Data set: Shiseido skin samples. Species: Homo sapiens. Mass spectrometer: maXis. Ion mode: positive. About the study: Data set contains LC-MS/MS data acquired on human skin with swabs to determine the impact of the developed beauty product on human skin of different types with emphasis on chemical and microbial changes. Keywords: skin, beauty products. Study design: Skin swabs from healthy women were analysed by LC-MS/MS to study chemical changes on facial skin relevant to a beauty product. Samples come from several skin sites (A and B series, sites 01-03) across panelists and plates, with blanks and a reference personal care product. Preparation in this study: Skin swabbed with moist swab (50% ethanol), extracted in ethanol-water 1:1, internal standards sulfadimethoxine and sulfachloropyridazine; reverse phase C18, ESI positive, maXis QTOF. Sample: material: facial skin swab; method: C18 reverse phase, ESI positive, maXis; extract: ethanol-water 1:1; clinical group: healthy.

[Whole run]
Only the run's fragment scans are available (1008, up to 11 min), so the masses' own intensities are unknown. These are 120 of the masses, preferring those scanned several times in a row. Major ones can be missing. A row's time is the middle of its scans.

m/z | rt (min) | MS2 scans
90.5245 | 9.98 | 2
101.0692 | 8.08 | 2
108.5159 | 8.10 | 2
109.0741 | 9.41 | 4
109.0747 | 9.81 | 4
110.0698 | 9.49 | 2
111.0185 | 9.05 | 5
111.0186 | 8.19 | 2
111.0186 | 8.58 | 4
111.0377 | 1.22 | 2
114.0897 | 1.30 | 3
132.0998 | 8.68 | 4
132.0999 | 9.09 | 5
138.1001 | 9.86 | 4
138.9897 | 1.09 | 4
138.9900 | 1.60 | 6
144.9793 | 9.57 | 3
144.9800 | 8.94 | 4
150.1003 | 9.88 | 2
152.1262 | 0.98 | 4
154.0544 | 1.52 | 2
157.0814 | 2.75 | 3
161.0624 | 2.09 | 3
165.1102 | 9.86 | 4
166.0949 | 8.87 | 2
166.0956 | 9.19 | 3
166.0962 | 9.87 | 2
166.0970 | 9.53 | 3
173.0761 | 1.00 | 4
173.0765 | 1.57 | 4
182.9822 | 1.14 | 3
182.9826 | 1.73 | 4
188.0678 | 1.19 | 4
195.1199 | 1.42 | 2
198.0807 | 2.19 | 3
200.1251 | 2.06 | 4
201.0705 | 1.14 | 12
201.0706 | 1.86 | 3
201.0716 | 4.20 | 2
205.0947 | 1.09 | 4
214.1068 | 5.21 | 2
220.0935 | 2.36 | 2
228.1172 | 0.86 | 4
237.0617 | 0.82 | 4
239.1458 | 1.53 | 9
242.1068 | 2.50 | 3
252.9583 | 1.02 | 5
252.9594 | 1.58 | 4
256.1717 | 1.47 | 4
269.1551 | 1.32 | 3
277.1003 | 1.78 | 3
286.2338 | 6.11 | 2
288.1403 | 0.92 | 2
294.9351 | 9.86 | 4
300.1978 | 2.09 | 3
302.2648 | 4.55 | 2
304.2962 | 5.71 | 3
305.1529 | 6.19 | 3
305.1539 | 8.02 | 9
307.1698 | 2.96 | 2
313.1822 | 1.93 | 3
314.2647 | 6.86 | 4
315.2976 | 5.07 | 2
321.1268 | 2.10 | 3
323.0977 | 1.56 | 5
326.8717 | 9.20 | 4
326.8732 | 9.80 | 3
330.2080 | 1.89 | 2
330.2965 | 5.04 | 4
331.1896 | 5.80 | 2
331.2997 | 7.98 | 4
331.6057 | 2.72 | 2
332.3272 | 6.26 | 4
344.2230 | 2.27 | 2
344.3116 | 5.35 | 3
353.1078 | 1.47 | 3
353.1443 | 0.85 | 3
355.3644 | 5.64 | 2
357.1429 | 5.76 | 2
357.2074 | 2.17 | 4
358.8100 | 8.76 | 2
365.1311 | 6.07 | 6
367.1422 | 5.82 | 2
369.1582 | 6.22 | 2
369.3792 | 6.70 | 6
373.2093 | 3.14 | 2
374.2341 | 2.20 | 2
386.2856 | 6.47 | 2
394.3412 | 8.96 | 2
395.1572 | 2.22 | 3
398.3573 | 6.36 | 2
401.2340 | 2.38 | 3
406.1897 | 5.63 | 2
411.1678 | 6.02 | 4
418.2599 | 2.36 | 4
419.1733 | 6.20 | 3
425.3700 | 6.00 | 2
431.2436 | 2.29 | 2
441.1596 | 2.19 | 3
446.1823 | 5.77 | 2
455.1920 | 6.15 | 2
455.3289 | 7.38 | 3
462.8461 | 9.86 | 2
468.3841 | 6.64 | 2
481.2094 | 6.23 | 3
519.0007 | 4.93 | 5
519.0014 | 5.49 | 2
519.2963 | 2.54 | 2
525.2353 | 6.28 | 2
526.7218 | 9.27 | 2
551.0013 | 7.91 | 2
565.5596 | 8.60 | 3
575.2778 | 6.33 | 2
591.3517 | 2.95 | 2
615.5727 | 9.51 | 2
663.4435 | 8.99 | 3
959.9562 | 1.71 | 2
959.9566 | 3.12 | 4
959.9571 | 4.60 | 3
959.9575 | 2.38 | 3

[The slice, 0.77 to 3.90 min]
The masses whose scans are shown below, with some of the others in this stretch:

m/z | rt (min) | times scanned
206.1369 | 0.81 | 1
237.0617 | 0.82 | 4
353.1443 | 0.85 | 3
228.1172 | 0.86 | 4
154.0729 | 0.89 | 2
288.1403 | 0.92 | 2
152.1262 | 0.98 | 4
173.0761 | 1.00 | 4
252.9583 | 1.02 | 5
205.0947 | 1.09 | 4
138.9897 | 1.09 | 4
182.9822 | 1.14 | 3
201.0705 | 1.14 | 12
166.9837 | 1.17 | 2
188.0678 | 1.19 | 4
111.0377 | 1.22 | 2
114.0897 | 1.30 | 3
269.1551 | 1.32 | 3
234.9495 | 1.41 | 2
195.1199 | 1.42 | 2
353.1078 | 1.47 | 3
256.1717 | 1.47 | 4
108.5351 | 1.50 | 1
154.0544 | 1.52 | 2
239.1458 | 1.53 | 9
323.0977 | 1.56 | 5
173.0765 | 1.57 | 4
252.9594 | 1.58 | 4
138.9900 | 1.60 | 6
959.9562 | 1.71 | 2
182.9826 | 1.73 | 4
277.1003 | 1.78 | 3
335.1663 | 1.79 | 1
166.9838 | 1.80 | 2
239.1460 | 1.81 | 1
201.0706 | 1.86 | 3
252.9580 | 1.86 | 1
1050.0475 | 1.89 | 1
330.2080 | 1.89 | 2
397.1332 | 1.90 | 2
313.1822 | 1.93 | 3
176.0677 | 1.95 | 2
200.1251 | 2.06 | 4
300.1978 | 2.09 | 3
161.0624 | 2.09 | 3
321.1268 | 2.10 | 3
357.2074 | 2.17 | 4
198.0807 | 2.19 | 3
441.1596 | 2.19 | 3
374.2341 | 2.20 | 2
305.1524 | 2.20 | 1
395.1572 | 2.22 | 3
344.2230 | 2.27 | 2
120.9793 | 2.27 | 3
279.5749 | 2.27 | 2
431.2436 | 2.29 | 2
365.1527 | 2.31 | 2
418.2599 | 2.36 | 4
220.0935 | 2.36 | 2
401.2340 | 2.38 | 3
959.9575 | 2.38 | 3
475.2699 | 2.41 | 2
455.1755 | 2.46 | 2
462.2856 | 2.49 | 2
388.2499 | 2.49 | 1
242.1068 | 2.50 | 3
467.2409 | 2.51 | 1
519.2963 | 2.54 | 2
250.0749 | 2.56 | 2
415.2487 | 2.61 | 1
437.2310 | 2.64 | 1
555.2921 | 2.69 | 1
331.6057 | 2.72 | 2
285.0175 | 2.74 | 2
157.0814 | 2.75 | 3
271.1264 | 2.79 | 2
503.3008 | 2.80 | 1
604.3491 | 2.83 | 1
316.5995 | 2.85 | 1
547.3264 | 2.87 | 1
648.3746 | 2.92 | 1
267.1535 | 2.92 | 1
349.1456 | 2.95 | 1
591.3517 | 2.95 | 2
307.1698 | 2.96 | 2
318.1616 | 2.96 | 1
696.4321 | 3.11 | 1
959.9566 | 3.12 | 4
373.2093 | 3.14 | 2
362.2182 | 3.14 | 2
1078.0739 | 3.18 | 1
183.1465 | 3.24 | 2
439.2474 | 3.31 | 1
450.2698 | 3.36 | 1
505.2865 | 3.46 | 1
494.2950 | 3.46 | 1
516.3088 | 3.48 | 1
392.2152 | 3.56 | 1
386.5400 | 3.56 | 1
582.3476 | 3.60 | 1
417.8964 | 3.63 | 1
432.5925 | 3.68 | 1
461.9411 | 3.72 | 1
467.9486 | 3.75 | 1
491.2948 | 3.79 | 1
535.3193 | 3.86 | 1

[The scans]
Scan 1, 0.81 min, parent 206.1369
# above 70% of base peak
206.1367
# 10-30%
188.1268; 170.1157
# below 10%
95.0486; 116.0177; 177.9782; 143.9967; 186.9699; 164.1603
Tentatively Dexpanthenol, CC(C)(CO)C(O)C(=O)NCCCO (C9H19NO4, [M+H]+). A better scan would help confirm this.
Ranked candidates for C9H19NO4 [M+H]+: Dexpanthenol, CC(C)(CO)C(O)C(=O)NCCCO, p=0.69; CC(O)CNC(=O)C(O)C(C)(C)CO (in silico), p=0.04; none of these, p=0.27
Peak formulas, by exact mass: 95.0486 C6H7O+; 170.1157 C9H16NO2+ (2 H2O lost); 188.1268 C9H18NO3+ (H2O lost); 206.1367 C9H20NO4+ (precursor)

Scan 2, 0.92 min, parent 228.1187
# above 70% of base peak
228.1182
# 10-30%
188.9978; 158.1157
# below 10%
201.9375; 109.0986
Elutes with scan 1, and together they fit one molecule, C9H19NO4, as [M+H]+ there and [M+Na]+ here. So this ion is probably C9H19NNaO4+.

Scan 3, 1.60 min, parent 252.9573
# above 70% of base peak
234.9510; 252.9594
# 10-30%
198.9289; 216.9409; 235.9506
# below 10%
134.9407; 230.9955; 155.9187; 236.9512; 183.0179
Likely inorganic or metal-containing ion.

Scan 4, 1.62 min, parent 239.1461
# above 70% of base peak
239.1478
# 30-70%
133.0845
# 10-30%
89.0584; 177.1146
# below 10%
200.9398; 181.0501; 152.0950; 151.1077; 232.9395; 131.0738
[M+H]+ of C10H22O6, probably pentaethylene glycol, OCCOCCOCCOCCOCCO. Class: Organooxygen compounds. A better scan would help confirm this.
Ranked candidates for C10H22O6 [M+H]+: pentaethylene glycol, OCCOCCOCCOCCOCCO, p=0.77; none of these, p=0.23
Peak formulas, by exact mass: 89.0584 C4H9O2+ (*CCOCCO); 133.0845 C6H13O3+ (*CCOCCOCCO); 239.1478 C10H23O6+ (precursor)

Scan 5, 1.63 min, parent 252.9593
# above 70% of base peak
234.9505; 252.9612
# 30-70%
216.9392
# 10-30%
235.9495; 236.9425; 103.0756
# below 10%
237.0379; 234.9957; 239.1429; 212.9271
Likely inorganic or metal-containing ion.

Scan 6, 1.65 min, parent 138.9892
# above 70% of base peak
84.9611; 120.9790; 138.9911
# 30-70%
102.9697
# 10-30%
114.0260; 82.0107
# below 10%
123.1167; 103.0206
Probably not a sample metabolite as such: calcium adduct ion, CaCH7O5+.

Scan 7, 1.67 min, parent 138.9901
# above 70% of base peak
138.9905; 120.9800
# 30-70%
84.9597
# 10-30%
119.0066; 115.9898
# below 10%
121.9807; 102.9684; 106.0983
Probably not a sample metabolite as such: calcium adduct ion, CaCH7O5+. A better scan would help confirm this.

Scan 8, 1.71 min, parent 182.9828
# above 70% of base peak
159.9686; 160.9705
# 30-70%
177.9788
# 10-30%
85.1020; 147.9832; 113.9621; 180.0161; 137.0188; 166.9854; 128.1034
Likely inorganic or metal-containing ion. A better scan would help confirm this.

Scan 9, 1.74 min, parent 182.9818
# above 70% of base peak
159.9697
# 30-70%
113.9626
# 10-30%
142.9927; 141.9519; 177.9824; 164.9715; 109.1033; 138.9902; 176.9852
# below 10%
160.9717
Likely inorganic or metal-containing ion. A better scan would help confirm this.

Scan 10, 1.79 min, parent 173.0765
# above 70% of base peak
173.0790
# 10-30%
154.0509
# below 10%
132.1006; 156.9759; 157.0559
Tentative composition C6H14NaO4+. Another ion of the same compound would help confirm this.

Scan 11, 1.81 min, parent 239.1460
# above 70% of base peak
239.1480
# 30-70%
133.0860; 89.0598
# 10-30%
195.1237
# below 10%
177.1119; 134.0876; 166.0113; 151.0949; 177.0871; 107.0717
[M+H]+ of C10H22O6, probably pentaethylene glycol, OCCOCCOCCOCCOCCO. A better scan would help confirm this.
Ranked candidates for C10H22O6 [M+H]+: pentaethylene glycol, OCCOCCOCCOCCOCCO, p=0.76; none of these, p=0.24
Peak formulas, by exact mass: 89.0598 C4H9O2+ (*CCOCCO); 107.0717 C4H11O3+ (*OCCOCCO); 133.0860 C6H13O3+ (*CCOCCOCCO); 151.0949 C6H15O4+ (*OCCOCCOCCO); 177.1119 C8H17O4+ (*CCOCCOCCOCCO); 195.1237 C8H19O5+ (C2H4O lost); 239.1480 C10H23O6+ (precursor)

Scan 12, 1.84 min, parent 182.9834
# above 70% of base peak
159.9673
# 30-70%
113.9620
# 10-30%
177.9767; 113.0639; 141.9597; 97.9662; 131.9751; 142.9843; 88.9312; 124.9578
Likely inorganic or metal-containing ion.

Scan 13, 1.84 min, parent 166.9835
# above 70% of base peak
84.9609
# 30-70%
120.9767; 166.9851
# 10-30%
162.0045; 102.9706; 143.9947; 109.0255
Likely inorganic or metal-containing ion. A better scan would help confirm this.

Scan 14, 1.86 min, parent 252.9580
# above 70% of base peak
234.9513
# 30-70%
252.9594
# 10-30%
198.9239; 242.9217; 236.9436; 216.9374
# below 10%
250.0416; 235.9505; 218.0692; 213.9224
Likely inorganic or metal-containing ion. A better scan would help confirm this.

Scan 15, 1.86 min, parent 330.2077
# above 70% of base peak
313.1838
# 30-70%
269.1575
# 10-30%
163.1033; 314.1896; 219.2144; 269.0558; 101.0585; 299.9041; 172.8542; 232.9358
Tentative composition C20H28NO3+. A better scan would help confirm this.

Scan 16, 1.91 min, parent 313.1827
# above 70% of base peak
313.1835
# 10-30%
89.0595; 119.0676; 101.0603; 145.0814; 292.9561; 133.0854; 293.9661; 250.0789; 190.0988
Tentative composition C13H29O8+. A better scan would help confirm this.

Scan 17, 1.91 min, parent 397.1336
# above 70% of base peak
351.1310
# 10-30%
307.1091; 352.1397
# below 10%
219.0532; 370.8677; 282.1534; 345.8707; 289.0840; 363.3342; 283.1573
Precursor loses CH2O2 to 351.1310. Tentative formulas, best first: C20H21N4O3S+ 0.17. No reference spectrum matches.

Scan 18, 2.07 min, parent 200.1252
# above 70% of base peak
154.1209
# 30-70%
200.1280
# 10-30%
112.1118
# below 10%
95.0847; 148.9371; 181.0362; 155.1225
Precursor loses CH2O2 to 154.1209. No confident formula. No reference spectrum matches.

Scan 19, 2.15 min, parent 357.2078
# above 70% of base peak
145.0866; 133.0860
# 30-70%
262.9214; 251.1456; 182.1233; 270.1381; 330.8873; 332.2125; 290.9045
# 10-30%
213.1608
Tentative composition C15H33O9+. A better scan would help confirm this.

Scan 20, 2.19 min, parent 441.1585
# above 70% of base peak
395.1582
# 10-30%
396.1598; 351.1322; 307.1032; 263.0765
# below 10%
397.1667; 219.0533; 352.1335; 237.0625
Tentative formulas, best first: C22H25N4O4S+ 0.11. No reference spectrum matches.

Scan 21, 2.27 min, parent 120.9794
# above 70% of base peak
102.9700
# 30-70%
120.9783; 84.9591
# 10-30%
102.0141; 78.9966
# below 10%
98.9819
Likely inorganic or metal-containing ion. A better scan would help confirm this.

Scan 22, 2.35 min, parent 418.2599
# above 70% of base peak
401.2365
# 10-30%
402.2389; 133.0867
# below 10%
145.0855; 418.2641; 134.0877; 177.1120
Ion C17H40NO10+, likely [M+NH4]+ of C17H36O10; structure open. Class: Glycerolipids.
Ranked candidates for C17H36O10 [M+NH4]+: OCCOCCOCCOCCOCC(O)COCCOCCOCCO (in silico), p=0.06; OCCOCCOCCOCCOCCOCC(O)COCCOCCO (in silico), p=0.05; none of these, p=0.89
Peak formulas, by exact mass: 133.0867 C6H13O3+; 145.0855 C7H13O3+; 177.1120 C8H17O4+; 401.2365 C17H37O10+ (NH3 lost); 418.2641 C17H40NO10+ (precursor)

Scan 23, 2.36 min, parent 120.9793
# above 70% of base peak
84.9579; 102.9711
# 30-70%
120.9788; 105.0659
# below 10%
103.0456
Likely inorganic or metal-containing ion. A better scan would help confirm this.

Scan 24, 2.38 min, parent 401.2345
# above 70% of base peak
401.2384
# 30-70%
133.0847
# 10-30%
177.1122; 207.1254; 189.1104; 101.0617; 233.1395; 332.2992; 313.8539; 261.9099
Comes out with scan 22, and together they fit one molecule, C17H36O10, as [M+NH4]+ there and [M+H]+ here. That would make the ion C17H37O10+.

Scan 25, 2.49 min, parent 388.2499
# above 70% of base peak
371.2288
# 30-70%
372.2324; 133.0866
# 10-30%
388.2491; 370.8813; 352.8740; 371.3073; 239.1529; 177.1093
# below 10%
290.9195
Tentative formulas, best first: C20H38NO4S+ 0.12. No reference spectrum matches.

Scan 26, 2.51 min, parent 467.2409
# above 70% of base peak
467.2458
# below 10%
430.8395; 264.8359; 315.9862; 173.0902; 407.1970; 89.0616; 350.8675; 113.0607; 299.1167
Tentative composition C19H40NaO11+. Another ion of the same compound would help confirm this.

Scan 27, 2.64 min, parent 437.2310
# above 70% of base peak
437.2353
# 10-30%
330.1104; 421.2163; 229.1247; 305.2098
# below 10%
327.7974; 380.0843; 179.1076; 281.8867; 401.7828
Tentative composition C18H38NaO10+. Another ion of the same compound would help confirm this.

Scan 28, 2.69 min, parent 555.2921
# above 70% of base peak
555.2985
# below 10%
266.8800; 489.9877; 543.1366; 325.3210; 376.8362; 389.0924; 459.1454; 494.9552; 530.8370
Tentative composition C23H48NaO13+. Another ion of the same compound would help confirm this.

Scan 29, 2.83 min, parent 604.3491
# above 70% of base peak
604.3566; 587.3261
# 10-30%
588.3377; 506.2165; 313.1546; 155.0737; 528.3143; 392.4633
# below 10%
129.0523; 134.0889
Precursor loses NH3 to 587.3261. No confident formula. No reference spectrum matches.

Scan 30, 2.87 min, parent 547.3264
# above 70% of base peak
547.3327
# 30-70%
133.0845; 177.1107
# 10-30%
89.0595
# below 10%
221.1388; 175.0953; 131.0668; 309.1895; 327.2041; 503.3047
Tentatively dodecaethylene glycol, OCCOCCOCCOCCOCCOCCOCCOCCOCCOCCOCCOCCO (C24H50O13, [M+H]+). Class: Organooxygen compounds.
Ranked candidates for C24H50O13 [M+H]+: dodecaethylene glycol, OCCOCCOCCOCCOCCOCCOCCOCCOCCOCCOCCOCCO, p=0.68; none of these, p=0.32
Peak formulas, by exact mass: 89.0595 C4H9O2+; 133.0845 C6H13O3+; 175.0953 C8H15O4+; 177.1107 C8H17O4+; 221.1388 C10H21O5+; 309.1895 C14H29O7+; 327.2041 C14H31O8+; 503.3047 C22H47O12+ (C2H4O lost); 547.3327 C24H51O13+ (precursor)

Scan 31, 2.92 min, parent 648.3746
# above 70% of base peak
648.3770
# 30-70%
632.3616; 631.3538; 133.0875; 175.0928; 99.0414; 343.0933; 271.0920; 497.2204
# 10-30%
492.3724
Tentative composition C28H58NO15+. A better scan would help confirm this.

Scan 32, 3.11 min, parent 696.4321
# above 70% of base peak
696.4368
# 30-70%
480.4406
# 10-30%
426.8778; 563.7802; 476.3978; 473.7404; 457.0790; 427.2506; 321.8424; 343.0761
Tentative composition C30H66NO16+. A better scan would help confirm this.

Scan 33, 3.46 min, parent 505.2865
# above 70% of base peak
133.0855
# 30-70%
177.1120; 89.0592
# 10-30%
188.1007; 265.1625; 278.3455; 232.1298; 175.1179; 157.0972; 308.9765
Tentative composition C21H45O13+. A better scan would help confirm this.
Peak formulas, by exact mass: 89.0592 C4H9O2+; 133.0855 C6H13O3+; 177.1120 C8H17O4+; 265.1625 C12H25O6+

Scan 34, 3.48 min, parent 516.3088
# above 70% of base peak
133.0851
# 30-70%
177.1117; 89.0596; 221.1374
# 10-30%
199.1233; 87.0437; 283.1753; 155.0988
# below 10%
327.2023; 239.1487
By mass alone: 89.0596 C4H9O2+, 87.0437 C4H7O2+. No confident formula. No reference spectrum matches.

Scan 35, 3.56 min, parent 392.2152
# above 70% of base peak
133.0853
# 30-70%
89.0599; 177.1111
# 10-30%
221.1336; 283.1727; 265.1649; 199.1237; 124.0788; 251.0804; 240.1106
By mass alone: 89.0599 C4H9O2+. No confident formula. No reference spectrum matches.

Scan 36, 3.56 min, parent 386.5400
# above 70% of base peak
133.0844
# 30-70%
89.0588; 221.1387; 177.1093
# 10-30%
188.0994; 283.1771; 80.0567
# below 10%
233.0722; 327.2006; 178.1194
By mass alone: 89.0588 C4H9O2+. No confident formula. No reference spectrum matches.

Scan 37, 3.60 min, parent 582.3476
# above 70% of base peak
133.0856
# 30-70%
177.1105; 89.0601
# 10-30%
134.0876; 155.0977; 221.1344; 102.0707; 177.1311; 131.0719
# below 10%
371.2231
Tentative composition C27H52NO12+.
Peak formulas, by exact mass: 89.0601 C4H9O2+; 131.0719 C6H11O3+; 133.0856 C6H13O3+; 177.1105 C8H17O4+; 221.1344 C17H17+

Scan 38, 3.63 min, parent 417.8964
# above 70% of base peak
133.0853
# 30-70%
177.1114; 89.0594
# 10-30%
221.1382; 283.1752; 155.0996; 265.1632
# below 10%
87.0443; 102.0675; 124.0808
By mass alone: 89.0594 C4H9O2+, 87.0443 C4H7O2+. No confident formula. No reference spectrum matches.

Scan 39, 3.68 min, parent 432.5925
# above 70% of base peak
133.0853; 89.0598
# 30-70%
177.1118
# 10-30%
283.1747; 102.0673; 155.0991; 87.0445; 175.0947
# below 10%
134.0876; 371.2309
By mass alone: 89.0598 C4H9O2+, 87.0445 C4H7O2+. No confident formula. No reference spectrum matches.

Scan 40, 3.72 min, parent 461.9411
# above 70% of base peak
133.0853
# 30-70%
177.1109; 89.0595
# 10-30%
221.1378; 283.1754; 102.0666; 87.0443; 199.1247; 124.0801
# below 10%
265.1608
By mass alone: 89.0595 C4H9O2+, 87.0443 C4H7O2+. No confident formula. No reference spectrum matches.

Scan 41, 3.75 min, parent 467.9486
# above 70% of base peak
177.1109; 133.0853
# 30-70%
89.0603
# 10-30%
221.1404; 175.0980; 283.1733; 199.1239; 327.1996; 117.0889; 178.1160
By mass alone: 89.0603 C4H9O2+. Tentative formulas, best first: C13H18BrCl2KN3O4+ 0.39. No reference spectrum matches.

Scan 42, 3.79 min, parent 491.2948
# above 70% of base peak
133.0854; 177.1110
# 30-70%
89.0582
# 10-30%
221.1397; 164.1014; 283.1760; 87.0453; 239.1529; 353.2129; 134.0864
By mass alone: 89.0582 C4H9O2+, 87.0453 C4H7O2+. No confident formula. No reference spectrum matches.

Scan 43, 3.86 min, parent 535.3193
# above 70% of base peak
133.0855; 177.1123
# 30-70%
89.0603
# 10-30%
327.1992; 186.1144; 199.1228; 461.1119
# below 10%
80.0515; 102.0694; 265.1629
By mass alone: 89.0603 C4H9O2+. No confident formula. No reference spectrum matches.

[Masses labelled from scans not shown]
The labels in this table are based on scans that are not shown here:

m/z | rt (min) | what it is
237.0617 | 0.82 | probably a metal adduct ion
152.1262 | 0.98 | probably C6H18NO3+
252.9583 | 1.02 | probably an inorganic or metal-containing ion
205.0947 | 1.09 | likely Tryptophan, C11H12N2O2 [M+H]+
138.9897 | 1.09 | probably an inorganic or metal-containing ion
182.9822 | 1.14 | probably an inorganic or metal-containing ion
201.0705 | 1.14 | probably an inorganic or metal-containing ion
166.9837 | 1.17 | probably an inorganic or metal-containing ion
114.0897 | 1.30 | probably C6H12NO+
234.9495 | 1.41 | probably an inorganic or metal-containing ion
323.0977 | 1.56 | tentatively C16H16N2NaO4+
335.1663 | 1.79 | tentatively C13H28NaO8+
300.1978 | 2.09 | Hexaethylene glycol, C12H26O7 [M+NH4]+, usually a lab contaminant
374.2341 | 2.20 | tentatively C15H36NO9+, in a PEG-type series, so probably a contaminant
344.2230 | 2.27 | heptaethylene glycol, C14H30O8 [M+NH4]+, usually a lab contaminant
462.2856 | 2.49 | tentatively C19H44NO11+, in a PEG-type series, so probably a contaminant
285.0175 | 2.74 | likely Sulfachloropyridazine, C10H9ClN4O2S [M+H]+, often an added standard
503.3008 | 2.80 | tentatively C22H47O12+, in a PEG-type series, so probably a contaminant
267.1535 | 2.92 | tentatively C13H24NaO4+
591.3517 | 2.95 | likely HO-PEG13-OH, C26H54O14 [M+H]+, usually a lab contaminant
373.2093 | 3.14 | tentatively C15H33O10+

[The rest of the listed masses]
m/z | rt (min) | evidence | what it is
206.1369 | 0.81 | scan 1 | tentatively Dexpanthenol, C9H19NO4 [M+H]+
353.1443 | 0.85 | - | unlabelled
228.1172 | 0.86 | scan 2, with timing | probably [M+Na]+ of the molecule that gives 206.1369 (tentatively Dexpanthenol)
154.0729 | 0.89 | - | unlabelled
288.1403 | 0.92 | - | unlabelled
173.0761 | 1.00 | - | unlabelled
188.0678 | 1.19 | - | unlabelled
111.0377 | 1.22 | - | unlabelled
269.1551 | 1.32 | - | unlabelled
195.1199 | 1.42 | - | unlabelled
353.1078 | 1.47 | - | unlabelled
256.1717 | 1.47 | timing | probably [M+NH4]+ of the molecule that gives 239.1458 (likely pentaethylene glycol), usually a lab contaminant
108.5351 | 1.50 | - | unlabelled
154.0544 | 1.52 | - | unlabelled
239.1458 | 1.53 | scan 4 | likely pentaethylene glycol, C10H22O6 [M+H]+, usually a lab contaminant
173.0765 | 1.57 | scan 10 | tentatively C6H14NaO4+
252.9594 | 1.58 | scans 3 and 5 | probably an inorganic or metal-containing ion
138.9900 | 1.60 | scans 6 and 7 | probably a calcium adduct ion
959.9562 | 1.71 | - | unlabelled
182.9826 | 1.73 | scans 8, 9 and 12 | probably an inorganic or metal-containing ion
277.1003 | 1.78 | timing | probably [M+K]+ of the molecule that gives 239.1460 (likely pentaethylene glycol), usually a lab contaminant
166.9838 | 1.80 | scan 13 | probably an inorganic or metal-containing ion
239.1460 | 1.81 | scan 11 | likely pentaethylene glycol, C10H22O6 [M+H]+, usually a lab contaminant
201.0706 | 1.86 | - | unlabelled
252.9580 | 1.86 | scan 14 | probably an inorganic or metal-containing ion
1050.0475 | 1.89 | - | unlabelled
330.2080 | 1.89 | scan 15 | tentatively C20H28NO3+, in a PEG-type series, so probably a contaminant
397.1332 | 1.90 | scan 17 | unlabelled
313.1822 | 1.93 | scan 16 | tentatively C13H29O8+, in a PEG-type series, so probably a contaminant
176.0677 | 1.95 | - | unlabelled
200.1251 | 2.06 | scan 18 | unlabelled
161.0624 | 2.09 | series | likely a PEG-type polymer or detergent, one of a series with steps of C2H4O
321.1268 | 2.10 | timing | probably [M+K]+ of the molecule that gives 300.1978 (Hexaethylene glycol), usually a lab contaminant
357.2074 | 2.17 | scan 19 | tentatively C15H33O9+, in a PEG-type series, so probably a contaminant
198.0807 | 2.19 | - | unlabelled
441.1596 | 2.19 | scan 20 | unlabelled
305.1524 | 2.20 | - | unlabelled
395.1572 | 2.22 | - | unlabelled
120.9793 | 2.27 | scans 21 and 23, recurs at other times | probably an inorganic or metal-containing ion (perhaps background, or a peak's tail)
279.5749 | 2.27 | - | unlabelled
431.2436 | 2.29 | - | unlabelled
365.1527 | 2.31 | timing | probably [M+K]+ of the molecule that gives 344.2230 (heptaethylene glycol), usually a lab contaminant
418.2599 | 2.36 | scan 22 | probably C17H36O10 [M+NH4]+, in a PEG-type series, so probably a contaminant
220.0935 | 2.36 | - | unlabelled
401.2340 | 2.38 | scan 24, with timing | probably [M+H]+ of the molecule that gives 418.2599 (C17H36O10), in a PEG-type series, so probably a contaminant
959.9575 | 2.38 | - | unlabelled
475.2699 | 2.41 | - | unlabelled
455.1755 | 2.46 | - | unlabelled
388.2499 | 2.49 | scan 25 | unlabelled
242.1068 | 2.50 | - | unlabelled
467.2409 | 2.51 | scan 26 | tentatively C19H40NaO11+
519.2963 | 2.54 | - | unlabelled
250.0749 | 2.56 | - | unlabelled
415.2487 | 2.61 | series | likely a PEG-type polymer or detergent, one of a series with steps of C2H4O
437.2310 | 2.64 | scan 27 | tentatively C18H38NaO10+
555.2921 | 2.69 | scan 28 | tentatively C23H48NaO13+
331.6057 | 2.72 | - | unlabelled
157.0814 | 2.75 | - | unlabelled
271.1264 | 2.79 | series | likely a PEG-type polymer or detergent, one of a series with steps of C2H4O
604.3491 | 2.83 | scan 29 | unlabelled
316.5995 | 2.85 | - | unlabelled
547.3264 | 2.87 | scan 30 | tentatively dodecaethylene glycol, C24H50O13 [M+H]+, usually a lab contaminant
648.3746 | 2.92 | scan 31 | tentatively C28H58NO15+
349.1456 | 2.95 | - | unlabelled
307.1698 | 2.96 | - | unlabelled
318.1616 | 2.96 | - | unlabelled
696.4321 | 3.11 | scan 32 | tentatively C30H66NO16+
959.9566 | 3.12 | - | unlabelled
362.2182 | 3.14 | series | likely a PEG-type polymer or detergent, one of a series with steps of C2H4O
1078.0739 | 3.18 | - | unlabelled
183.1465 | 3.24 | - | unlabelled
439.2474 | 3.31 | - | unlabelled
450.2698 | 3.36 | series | likely a PEG-type polymer or detergent, one of a series with steps of C2H4O
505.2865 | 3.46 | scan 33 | tentatively C21H45O13+
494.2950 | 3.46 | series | likely a PEG-type polymer or detergent, one of a series with steps of C2H4O
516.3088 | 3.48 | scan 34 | unlabelled
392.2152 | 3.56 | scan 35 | unlabelled
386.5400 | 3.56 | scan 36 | unlabelled
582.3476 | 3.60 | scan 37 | tentatively C27H52NO12+
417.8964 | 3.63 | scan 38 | unlabelled
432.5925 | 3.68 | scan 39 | unlabelled
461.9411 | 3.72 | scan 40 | unlabelled
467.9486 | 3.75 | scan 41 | unlabelled
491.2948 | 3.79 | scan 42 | unlabelled
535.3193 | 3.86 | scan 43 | unlabelled

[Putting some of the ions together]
- At 0.81 min, 2 masses probably come from one molecule, tentatively Dexpanthenol (C9H19NO4): 206.1369 [M+H]+ and 228.1172 [M+Na]+.
- At 1.53 min, 2 masses probably come from one molecule, likely pentaethylene glycol (C10H22O6), usually a lab contaminant: 239.1458 [M+H]+ and 256.1717 [M+NH4]+.
- At 1.81 min, 2 masses probably come from one molecule, likely pentaethylene glycol (C10H22O6), usually a lab contaminant: 239.1460 [M+H]+ and 277.1003 [M+K]+.
- At 2.09 min, 2 masses probably come from one molecule, Hexaethylene glycol (C12H26O7), usually a lab contaminant: 300.1978 [M+NH4]+ and 321.1268 [M+K]+.
- At 2.27 min, 2 masses probably come from one molecule, heptaethylene glycol (C14H30O8), usually a lab contaminant: 344.2230 [M+NH4]+ and 365.1527 [M+K]+.
- At 2.36 min, 2 masses probably come from one molecule, C17H36O10, in a PEG-type series, so probably a contaminant: 418.2599 [M+NH4]+ and 401.2340 [M+H]+.